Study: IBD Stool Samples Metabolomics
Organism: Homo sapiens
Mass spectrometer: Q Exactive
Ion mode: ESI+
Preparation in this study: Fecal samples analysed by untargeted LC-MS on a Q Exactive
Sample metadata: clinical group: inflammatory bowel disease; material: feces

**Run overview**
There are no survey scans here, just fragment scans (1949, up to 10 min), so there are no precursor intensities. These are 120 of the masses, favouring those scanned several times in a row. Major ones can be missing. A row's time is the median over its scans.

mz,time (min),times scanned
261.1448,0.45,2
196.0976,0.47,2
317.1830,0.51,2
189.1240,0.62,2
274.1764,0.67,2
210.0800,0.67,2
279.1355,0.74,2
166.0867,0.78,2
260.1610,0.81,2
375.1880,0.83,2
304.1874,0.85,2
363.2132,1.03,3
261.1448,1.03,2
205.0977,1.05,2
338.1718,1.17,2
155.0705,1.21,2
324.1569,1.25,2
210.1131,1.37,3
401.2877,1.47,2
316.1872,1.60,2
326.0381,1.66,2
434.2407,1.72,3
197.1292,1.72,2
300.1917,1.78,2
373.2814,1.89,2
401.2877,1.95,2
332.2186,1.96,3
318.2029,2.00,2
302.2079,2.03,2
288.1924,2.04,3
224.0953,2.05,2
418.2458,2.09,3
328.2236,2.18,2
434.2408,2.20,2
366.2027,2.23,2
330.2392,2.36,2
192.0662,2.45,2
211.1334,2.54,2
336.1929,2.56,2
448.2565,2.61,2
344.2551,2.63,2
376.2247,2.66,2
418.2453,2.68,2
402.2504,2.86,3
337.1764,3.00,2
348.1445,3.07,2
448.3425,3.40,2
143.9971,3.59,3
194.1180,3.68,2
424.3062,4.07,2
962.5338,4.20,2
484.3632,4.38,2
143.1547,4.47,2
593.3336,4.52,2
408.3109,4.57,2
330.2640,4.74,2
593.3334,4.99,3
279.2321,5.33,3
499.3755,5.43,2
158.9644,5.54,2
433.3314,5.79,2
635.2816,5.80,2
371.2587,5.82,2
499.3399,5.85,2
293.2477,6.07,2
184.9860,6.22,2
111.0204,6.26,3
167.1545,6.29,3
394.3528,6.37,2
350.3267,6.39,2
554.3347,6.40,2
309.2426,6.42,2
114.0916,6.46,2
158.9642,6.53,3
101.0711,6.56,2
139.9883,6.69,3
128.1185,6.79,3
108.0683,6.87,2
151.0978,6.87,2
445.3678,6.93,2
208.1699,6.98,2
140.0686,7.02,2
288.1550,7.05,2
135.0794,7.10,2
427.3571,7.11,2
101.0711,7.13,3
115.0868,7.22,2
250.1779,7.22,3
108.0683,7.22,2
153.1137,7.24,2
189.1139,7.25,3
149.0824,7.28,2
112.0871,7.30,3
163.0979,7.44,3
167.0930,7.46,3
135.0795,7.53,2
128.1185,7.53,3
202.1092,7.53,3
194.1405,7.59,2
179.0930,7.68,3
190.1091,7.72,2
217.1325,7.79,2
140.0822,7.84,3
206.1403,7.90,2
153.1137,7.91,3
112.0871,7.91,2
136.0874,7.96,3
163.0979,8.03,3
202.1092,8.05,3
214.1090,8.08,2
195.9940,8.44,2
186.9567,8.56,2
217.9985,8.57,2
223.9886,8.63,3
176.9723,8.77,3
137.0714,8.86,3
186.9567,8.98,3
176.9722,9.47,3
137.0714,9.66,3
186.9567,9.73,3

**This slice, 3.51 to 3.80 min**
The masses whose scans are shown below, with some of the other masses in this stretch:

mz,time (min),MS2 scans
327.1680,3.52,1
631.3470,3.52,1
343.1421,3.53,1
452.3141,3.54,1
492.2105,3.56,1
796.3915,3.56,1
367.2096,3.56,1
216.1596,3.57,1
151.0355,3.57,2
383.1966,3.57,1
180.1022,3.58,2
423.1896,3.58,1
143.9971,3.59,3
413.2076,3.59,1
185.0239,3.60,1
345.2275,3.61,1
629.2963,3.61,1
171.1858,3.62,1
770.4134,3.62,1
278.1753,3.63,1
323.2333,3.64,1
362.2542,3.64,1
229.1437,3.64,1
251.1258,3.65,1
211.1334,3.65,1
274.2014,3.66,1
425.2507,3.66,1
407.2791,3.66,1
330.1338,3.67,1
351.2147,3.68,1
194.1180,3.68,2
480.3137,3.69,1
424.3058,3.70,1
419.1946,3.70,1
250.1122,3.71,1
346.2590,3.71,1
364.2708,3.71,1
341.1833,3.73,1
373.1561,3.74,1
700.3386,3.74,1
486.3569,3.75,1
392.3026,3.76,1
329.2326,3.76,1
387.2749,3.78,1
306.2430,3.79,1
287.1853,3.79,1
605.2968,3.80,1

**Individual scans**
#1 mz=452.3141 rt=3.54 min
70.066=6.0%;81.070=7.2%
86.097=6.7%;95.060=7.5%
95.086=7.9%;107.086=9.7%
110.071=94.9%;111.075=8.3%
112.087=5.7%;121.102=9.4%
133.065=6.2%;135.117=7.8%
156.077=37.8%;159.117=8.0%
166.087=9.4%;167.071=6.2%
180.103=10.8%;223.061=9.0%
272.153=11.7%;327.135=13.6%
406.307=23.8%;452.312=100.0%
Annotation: Likely formula C24H41N3O5 ([M+H]+, ion C24H42N3O5+).
Chance of each structure for C24H41N3O5 [M+H]+:
- 0.08 O=C(CCCCCCCC1OC1CCCCCCCCO)NC(Cc1cnc[nH]1)C(=O)O (in silico)
- 0.08 O=C(O)CCCCCCCCCCCCCCCCC(=O)NC(Cc1cnc[nH]1)C(=O)O (in silico)
- 0.84 other
Assigned peaks:
- m/z 70.066 C4H8N+
- m/z 81.070 C6H9+
- m/z 86.097 C5H12N+
- m/z 95.060 C5H7N2+
- m/z 95.086 C7H11+
- m/z 107.086 C8H11+
- m/z 110.071 C5H8N3+
- m/z 112.087 C5H10N3+
- m/z 121.102 C9H13+
- m/z 133.065 C9H9O+
- m/z 135.117 C10H15+
- m/z 156.077 C6H10N3O2+
- m/z 159.117 C12H15+
- m/z 166.087 C9H12NO2+
- m/z 167.071 C9H11O3+
- m/z 180.103 C10H14NO2+
- m/z 223.061 C11H11O5+
- m/z 406.307 C23H40N3O3+ loss of CH2O2
- m/z 452.312 C24H42N3O5+ precursor

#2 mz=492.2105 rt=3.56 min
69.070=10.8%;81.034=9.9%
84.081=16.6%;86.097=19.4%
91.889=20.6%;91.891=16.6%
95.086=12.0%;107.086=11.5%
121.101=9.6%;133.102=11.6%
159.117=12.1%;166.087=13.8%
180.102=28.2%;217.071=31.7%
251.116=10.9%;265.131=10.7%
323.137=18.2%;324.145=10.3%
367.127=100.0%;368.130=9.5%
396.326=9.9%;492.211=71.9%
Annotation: Likely formula C25H31N3O6 ([M+Na]+, ion C25H31N3NaO6+). This scan alone may not settle the call.
Assigned peaks:
- m/z 69.070 C5H9+
- m/z 81.034 C5H5O+
- m/z 84.081 C5H10N+
- m/z 86.097 C5H12N+
- m/z 95.086 C7H11+
- m/z 107.086 C8H11+
- m/z 121.101 C9H13+
- m/z 133.102 C10H13+
- m/z 159.117 C12H15+
- m/z 166.087 C9H12NO2+
- m/z 180.102 C10H14NO2+
- m/z 217.071 C9H13O6+
- m/z 251.116 C14H16N2NaO+
- m/z 265.131 C15H18N2NaO+
- m/z 323.137 C17H20N2NaO3+
- m/z 324.145 C16H22NO6+
- m/z 367.127 C18H20N2NaO5+
- m/z 492.211 C25H31N3NaO6+ precursor

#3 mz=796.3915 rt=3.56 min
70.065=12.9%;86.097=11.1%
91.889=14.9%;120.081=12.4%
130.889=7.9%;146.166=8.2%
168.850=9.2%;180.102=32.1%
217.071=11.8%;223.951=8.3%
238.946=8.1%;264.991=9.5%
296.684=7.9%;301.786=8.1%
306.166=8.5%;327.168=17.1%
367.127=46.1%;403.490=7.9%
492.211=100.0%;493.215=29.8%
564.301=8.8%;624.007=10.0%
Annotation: Fragments with one fitting formula: 120.081 C8H10N+, 86.097 C5H12N+, 70.065 C4H8N+.

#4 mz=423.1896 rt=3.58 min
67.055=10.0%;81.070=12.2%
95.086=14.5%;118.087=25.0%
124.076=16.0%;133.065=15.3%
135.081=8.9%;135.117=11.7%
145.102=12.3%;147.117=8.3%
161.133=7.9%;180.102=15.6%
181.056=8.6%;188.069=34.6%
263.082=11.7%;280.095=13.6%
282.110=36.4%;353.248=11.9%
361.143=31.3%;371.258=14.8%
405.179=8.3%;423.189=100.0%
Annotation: Best ion formula, uncertain: C22H28N2NaO5+. This ion alone may not settle the call.
Assigned peaks:
- m/z 67.055 C5H7+
- m/z 81.070 C6H9+
- m/z 95.086 C7H11+
- m/z 118.087 C5H12NO2+
- m/z 124.076 C7H10NO+
- m/z 133.065 C9H9O+
- m/z 135.081 C9H11O+
- m/z 135.117 C10H15+
- m/z 145.102 C11H13+
- m/z 147.117 C11H15+
- m/z 161.133 C12H17+
- m/z 180.102 C10H14NO2+
- m/z 188.069 C9H11NNaO2+
- m/z 280.095 C15H15NNaO3+
- m/z 282.110 C15H17NNaO3+
- m/z 405.179 C22H26N2NaO4+ loss of H2O
- m/z 423.189 C22H28N2NaO5+ precursor

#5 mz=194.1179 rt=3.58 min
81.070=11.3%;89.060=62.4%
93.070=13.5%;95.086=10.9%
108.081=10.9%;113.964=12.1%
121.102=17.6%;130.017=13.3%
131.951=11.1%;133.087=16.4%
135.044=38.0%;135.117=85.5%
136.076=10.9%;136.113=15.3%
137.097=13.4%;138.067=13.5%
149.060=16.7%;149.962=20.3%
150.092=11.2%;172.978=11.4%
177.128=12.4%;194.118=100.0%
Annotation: Best ion formula, uncertain: C11H16NO2+. May be an in-source fragment.
Assigned peaks:
- m/z 81.070 C6H9+
- m/z 93.070 C7H9+
- m/z 95.086 C7H11+ loss of C4H5NO2
- m/z 108.081 C7H10N+ loss of C4H6O2
- m/z 121.102 C9H13+ loss of C2H3NO2
- m/z 135.044 C8H7O2+ loss of C3H9N
- m/z 135.117 C10H15+ loss of CHNO2
- m/z 136.076 C8H10NO+ loss of C3H6O
- m/z 136.113 C9H14N+ loss of C2H2O2
- m/z 137.097 C9H13O+ loss of C2H3NO
- m/z 149.060 C9H9O2+ loss of C2H7N
- m/z 150.092 C9H12NO+ loss of C2H4O
- m/z 194.118 C11H16NO2+ precursor

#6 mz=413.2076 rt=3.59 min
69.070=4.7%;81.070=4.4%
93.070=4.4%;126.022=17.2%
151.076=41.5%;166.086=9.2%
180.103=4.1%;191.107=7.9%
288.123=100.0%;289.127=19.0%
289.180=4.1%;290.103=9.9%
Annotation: Ranked ion formulas (unconfirmed): C23H29N2O5+ 0.68. If right, neutral C23H28N2O5, [M+H]+. Under C23H29N2O5+: assigned product ions: 290.103 C15H16NO5+, 289.180 C18H25O3+, 288.123 C16H18NO4+, 191.107 C12H15O2+, 180.103 C10H14NO2+, 166.086 C9H12NO2+, 151.076 C9H11O2+, 93.070 C7H9+, 81.070 C6H9+, 69.070 C5H9+.

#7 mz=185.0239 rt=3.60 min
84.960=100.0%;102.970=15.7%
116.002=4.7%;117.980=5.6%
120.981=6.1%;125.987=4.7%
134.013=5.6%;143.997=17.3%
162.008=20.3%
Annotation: Likely calcium adduct ion: CaC5H9N2O3+.

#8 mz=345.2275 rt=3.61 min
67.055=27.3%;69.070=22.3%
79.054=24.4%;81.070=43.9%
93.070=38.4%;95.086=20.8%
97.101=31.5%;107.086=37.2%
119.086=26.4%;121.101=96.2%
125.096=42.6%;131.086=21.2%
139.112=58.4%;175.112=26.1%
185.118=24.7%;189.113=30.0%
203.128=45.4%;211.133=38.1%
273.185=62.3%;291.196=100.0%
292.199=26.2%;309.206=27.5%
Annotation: Precursor loses 2 H2O to 309.206, 3 H2O to 291.196. Fragments with one fitting formula: 139.112 C9H15O+, 131.086 C10H11+, 125.096 C8H13O+, 121.101 C9H13+, 119.086 C9H11+, 107.086 C8H11+, 97.101 C7H13+, 95.086 C7H11+, 93.070 C7H9+, 81.070 C6H9+, 79.054 C6H7+, 69.070 C5H9+, 67.055 C5H7+.

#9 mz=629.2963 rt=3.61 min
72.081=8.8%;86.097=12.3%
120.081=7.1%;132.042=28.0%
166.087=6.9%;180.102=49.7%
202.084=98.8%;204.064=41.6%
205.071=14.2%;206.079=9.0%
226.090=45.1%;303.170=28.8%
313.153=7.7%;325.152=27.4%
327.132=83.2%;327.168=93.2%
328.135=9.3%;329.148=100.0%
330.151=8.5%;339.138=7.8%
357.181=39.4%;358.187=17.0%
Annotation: Best ion formula, uncertain: C33H42N4NaO7+. This ion alone may not settle the call.
Assigned peaks:
- m/z 72.081 C4H10N+
- m/z 86.097 C5H12N+
- m/z 120.081 C8H10N+
- m/z 132.042 C6H7NNaO+
- m/z 166.087 C9H12NO2+
- m/z 180.102 C10H14NO2+
- m/z 202.084 C10H13NNaO2+
- m/z 204.064 C9H11NNaO3+
- m/z 205.071 C8H13O6+
- m/z 206.079 C9H13NNaO3+
- m/z 303.170 C17H23N2O3+
- m/z 313.153 C16H22N2NaO3+
- m/z 327.168 C17H24N2NaO3+
- m/z 329.148 C16H22N2NaO4+
- m/z 339.138 C24H19O2+
- m/z 357.181 C20H25N2O4+

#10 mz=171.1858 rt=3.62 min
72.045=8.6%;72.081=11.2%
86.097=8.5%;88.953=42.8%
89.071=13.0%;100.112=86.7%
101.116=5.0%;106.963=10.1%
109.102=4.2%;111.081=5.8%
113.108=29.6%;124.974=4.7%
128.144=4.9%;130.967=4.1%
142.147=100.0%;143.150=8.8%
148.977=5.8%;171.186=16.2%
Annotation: Likely formula C10H22N2 ([M+H]+, ion C10H23N2+).
Chance of each structure for C10H22N2 [M+H]+:
- 0.17 N,N,N',N'-tetraethylethene-1,2-diamine, CCN(C=CN(CC)CC)CC
- 0.83 other
Assigned peaks:
- m/z 72.081 C4H10N+ loss of C6H13N
- m/z 86.097 C5H12N+ loss of C5H11N
- m/z 100.112 C6H14N+ loss of C4H9N
- m/z 113.108 C6H13N2+ loss of C4H10
- m/z 128.144 C8H18N+ loss of C2H5N
- m/z 171.186 C10H23N2+ precursor

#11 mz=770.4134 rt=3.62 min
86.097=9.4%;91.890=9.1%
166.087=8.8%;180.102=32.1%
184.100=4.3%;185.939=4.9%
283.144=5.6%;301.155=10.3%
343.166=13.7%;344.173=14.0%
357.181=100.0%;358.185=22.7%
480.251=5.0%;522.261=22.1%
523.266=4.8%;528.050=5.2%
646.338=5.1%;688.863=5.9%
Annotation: Fragments with one fitting formula: 166.087 C9H12NO2+, 86.097 C5H12N+.

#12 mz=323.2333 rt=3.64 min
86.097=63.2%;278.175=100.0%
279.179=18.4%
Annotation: Precursor loses C2H7N to 278.175. Ranked ion formulas (unconfirmed): C18H31N2O3+ 0.85. If right, neutral C18H30N2O3, [M+H]+. Under C18H31N2O3+: fragments: 278.175 C16H24NO3+, 86.097 C5H12N+.

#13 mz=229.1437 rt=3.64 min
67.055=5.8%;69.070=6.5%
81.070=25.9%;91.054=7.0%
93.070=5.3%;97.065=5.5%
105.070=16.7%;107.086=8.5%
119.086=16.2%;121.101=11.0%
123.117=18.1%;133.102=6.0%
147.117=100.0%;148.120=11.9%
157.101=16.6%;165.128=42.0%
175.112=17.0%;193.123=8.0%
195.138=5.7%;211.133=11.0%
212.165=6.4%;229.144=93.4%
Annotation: Likely the lipid FA 12:2;O2 (C12H20O4, [M+H]+).
Assigned peaks:
- m/z 67.055 C5H7+
- m/z 69.070 C5H9+
- m/z 81.070 C6H9+
- m/z 91.054 C7H7+
- m/z 93.070 C7H9+
- m/z 97.065 C6H9O+
- m/z 105.070 C8H9+
- m/z 107.086 C8H11+
- m/z 119.086 C9H11+
- m/z 121.101 C9H13+
- m/z 123.117 C9H15+
- m/z 133.102 C10H13+
- m/z 147.117 C11H15+
- m/z 157.101 C12H13+
- m/z 165.128 C11H17O+ loss of CH2O2 + H2O
- m/z 175.112 C12H15O+ loss of 3 H2O
- m/z 193.123 C12H17O2+ loss of 2 H2O
- m/z 211.133 C12H19O3+ loss of H2O
- m/z 229.144 C12H21O4+ precursor

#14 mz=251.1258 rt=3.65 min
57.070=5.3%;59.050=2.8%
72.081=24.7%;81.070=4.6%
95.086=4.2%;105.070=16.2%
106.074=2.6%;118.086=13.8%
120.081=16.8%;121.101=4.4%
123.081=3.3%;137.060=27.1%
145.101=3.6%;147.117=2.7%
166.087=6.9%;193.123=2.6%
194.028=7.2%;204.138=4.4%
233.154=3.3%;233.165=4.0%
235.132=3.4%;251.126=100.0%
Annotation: Appears at about the same time as scan 13, and the two masses fit one molecule, C12H20O4, as [M+H]+ there and [M+Na]+ here. Going by this scan only: Fragments with one fitting formula: 123.081 C8H11O+, 121.101 C9H13+, 120.081 C8H10N+, 118.086 C5H12NO2+, 95.086 C7H11+, 81.070 C6H9+, 72.081 C4H10N+, 59.050 C3H7O+, 57.070 C4H9+.

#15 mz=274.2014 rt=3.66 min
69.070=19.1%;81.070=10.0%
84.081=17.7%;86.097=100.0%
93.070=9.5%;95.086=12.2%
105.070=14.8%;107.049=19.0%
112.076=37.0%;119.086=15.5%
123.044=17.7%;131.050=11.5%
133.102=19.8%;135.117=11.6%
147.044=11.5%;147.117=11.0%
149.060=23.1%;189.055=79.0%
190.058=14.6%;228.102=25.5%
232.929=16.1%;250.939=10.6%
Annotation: Fragments with one fitting formula: 112.076 C6H10NO+, 95.086 C7H11+, 86.097 C5H12N+, 84.081 C5H10N+, 81.070 C6H9+, 69.070 C5H9+.

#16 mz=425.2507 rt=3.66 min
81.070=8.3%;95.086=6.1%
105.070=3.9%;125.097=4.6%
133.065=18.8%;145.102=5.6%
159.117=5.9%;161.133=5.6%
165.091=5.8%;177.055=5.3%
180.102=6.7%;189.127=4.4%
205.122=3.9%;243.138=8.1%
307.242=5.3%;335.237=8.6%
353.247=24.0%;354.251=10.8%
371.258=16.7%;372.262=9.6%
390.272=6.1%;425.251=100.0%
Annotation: Fragments with one fitting formula: 161.133 C12H17+, 159.117 C12H15+, 145.102 C11H13+, 125.097 C8H13O+, 105.070 C8H9+, 95.086 C7H11+, 81.070 C6H9+.

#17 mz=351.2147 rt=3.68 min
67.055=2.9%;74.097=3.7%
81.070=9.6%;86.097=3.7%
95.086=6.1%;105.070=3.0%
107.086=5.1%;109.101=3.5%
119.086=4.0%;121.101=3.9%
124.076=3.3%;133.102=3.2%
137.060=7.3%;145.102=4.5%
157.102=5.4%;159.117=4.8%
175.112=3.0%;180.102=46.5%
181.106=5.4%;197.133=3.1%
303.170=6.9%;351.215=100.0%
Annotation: Ion formula C18H32NaO5+; adduct and structure open. This ion alone may not settle the call.

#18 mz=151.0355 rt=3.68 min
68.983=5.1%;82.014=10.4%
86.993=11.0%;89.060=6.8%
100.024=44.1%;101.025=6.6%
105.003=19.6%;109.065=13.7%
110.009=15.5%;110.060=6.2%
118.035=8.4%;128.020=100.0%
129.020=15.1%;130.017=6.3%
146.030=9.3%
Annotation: Likely magnesium adduct ion: MgC5H7N2O2+.

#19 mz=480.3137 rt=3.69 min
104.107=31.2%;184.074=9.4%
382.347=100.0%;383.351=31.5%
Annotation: Likely formula C27H45NO4S ([M+H]+, ion C27H46NO4S+). This scan alone may not settle the call.
Assigned peaks:
- m/z 104.107 C5H14NO+
- m/z 382.347 C27H44N+ loss of H2O4S

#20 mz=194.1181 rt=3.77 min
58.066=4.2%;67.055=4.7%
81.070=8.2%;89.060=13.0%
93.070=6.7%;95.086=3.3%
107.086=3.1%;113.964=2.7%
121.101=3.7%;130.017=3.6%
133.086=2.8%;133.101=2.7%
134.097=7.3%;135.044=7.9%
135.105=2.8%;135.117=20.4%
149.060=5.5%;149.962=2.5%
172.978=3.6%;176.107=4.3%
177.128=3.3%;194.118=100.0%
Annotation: Best ion formula, uncertain: C11H16NO2+. This ion alone may not settle the call.
Assigned peaks:
- m/z 58.066 C3H8N+
- m/z 67.055 C5H7+
- m/z 81.070 C6H9+
- m/z 93.070 C7H9+
- m/z 95.086 C7H11+ loss of C4H5NO2
- m/z 107.086 C8H11+ loss of C3H5NO2
- m/z 121.101 C9H13+ loss of C2H3NO2
- m/z 133.101 C10H13+ loss of CH3NO2
- m/z 134.097 C9H12N+ loss of C2H4O2
- m/z 135.044 C8H7O2+ loss of C3H9N
- m/z 135.105 C9H13N+•
- m/z 135.117 C10H15+ loss of CHNO2
- m/z 149.060 C9H9O2+ loss of C2H7N
- m/z 176.107 C11H14NO+ loss of H2O
- m/z 194.118 C11H16NO2+ precursor

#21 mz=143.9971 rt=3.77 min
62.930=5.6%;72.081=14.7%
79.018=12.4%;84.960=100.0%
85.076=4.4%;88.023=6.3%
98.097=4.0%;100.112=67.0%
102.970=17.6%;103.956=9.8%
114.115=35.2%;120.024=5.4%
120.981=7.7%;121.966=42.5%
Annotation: Fragments with one fitting formula: 79.018 C5H3O+.

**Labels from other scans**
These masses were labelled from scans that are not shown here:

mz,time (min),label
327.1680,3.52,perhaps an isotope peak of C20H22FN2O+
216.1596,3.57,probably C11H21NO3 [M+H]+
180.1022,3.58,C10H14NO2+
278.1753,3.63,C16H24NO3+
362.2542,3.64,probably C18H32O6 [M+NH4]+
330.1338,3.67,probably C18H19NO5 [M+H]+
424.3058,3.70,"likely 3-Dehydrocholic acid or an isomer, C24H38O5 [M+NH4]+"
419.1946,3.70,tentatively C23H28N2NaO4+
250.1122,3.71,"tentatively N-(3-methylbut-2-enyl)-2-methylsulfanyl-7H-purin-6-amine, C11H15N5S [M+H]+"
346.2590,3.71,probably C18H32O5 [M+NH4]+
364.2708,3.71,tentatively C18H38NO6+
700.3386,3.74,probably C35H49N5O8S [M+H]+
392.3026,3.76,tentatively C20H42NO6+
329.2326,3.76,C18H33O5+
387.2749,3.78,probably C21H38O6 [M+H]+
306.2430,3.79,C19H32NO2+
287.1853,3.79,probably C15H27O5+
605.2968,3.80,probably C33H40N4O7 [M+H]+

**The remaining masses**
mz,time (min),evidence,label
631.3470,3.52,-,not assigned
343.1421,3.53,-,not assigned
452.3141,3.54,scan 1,probably C24H41N3O5 [M+H]+
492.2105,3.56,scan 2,probably C25H31N3O6 [M+Na]+
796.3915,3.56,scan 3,not assigned
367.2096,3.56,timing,probably [M+Na]+ of the molecule that gives 362.2542 (C18H32O6)
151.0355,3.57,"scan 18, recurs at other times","probably a magnesium adduct ion (perhaps background, or a peak's tail)"
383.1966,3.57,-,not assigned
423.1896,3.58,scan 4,tentatively C22H28N2NaO5+
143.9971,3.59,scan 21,not assigned
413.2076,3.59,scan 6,not assigned
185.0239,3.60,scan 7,probably a calcium adduct ion
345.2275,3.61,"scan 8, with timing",probably [M+H]+ of the molecule that gives 362.2542 (C18H32O6)
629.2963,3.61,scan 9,tentatively C33H42N4NaO7+
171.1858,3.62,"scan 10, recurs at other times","probably C10H22N2 [M+H]+ (perhaps background, or a peak's tail)"
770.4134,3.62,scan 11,not assigned
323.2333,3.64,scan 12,not assigned
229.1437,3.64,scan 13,"likely FA 12:2;O2, C12H20O4 [M+H]+"
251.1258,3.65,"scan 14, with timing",probably [M+Na]+ of the molecule that gives 229.1437 (likely FA 12:2;O2)
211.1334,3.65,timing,probably [M+H-H2O]+ of the molecule that gives 229.1437 (likely FA 12:2;O2)
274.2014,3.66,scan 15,not assigned
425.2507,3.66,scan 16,not assigned
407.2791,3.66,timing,probably [M+H]+ of the molecule that gives 424.3058 (likely 3-Dehydrocholic acid or an isomer)
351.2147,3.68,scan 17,probably C18H32NaO5+
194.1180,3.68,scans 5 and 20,tentatively C11H16NO2+
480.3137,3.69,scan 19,probably C27H45NO4S [M+H]+
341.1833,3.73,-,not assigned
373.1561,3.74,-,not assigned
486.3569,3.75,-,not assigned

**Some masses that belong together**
- At 3.64 min, 3 masses probably come from one molecule, C18H32O6: 362.2542 [M+NH4]+, 345.2275 [M+H]+ and 367.2096 [M+Na]+.
- At 3.64 min, 3 masses probably come from one molecule, likely FA 12:2;O2 (C12H20O4): 229.1437 [M+H]+, 251.1258 [M+Na]+ and 211.1334 [M+H-H2O]+.
- At 3.70 min, 2 masses probably come from one molecule, likely 3-Dehydrocholic acid or an isomer (C24H38O5): 424.3058 [M+NH4]+ and 407.2791 [M+H]+.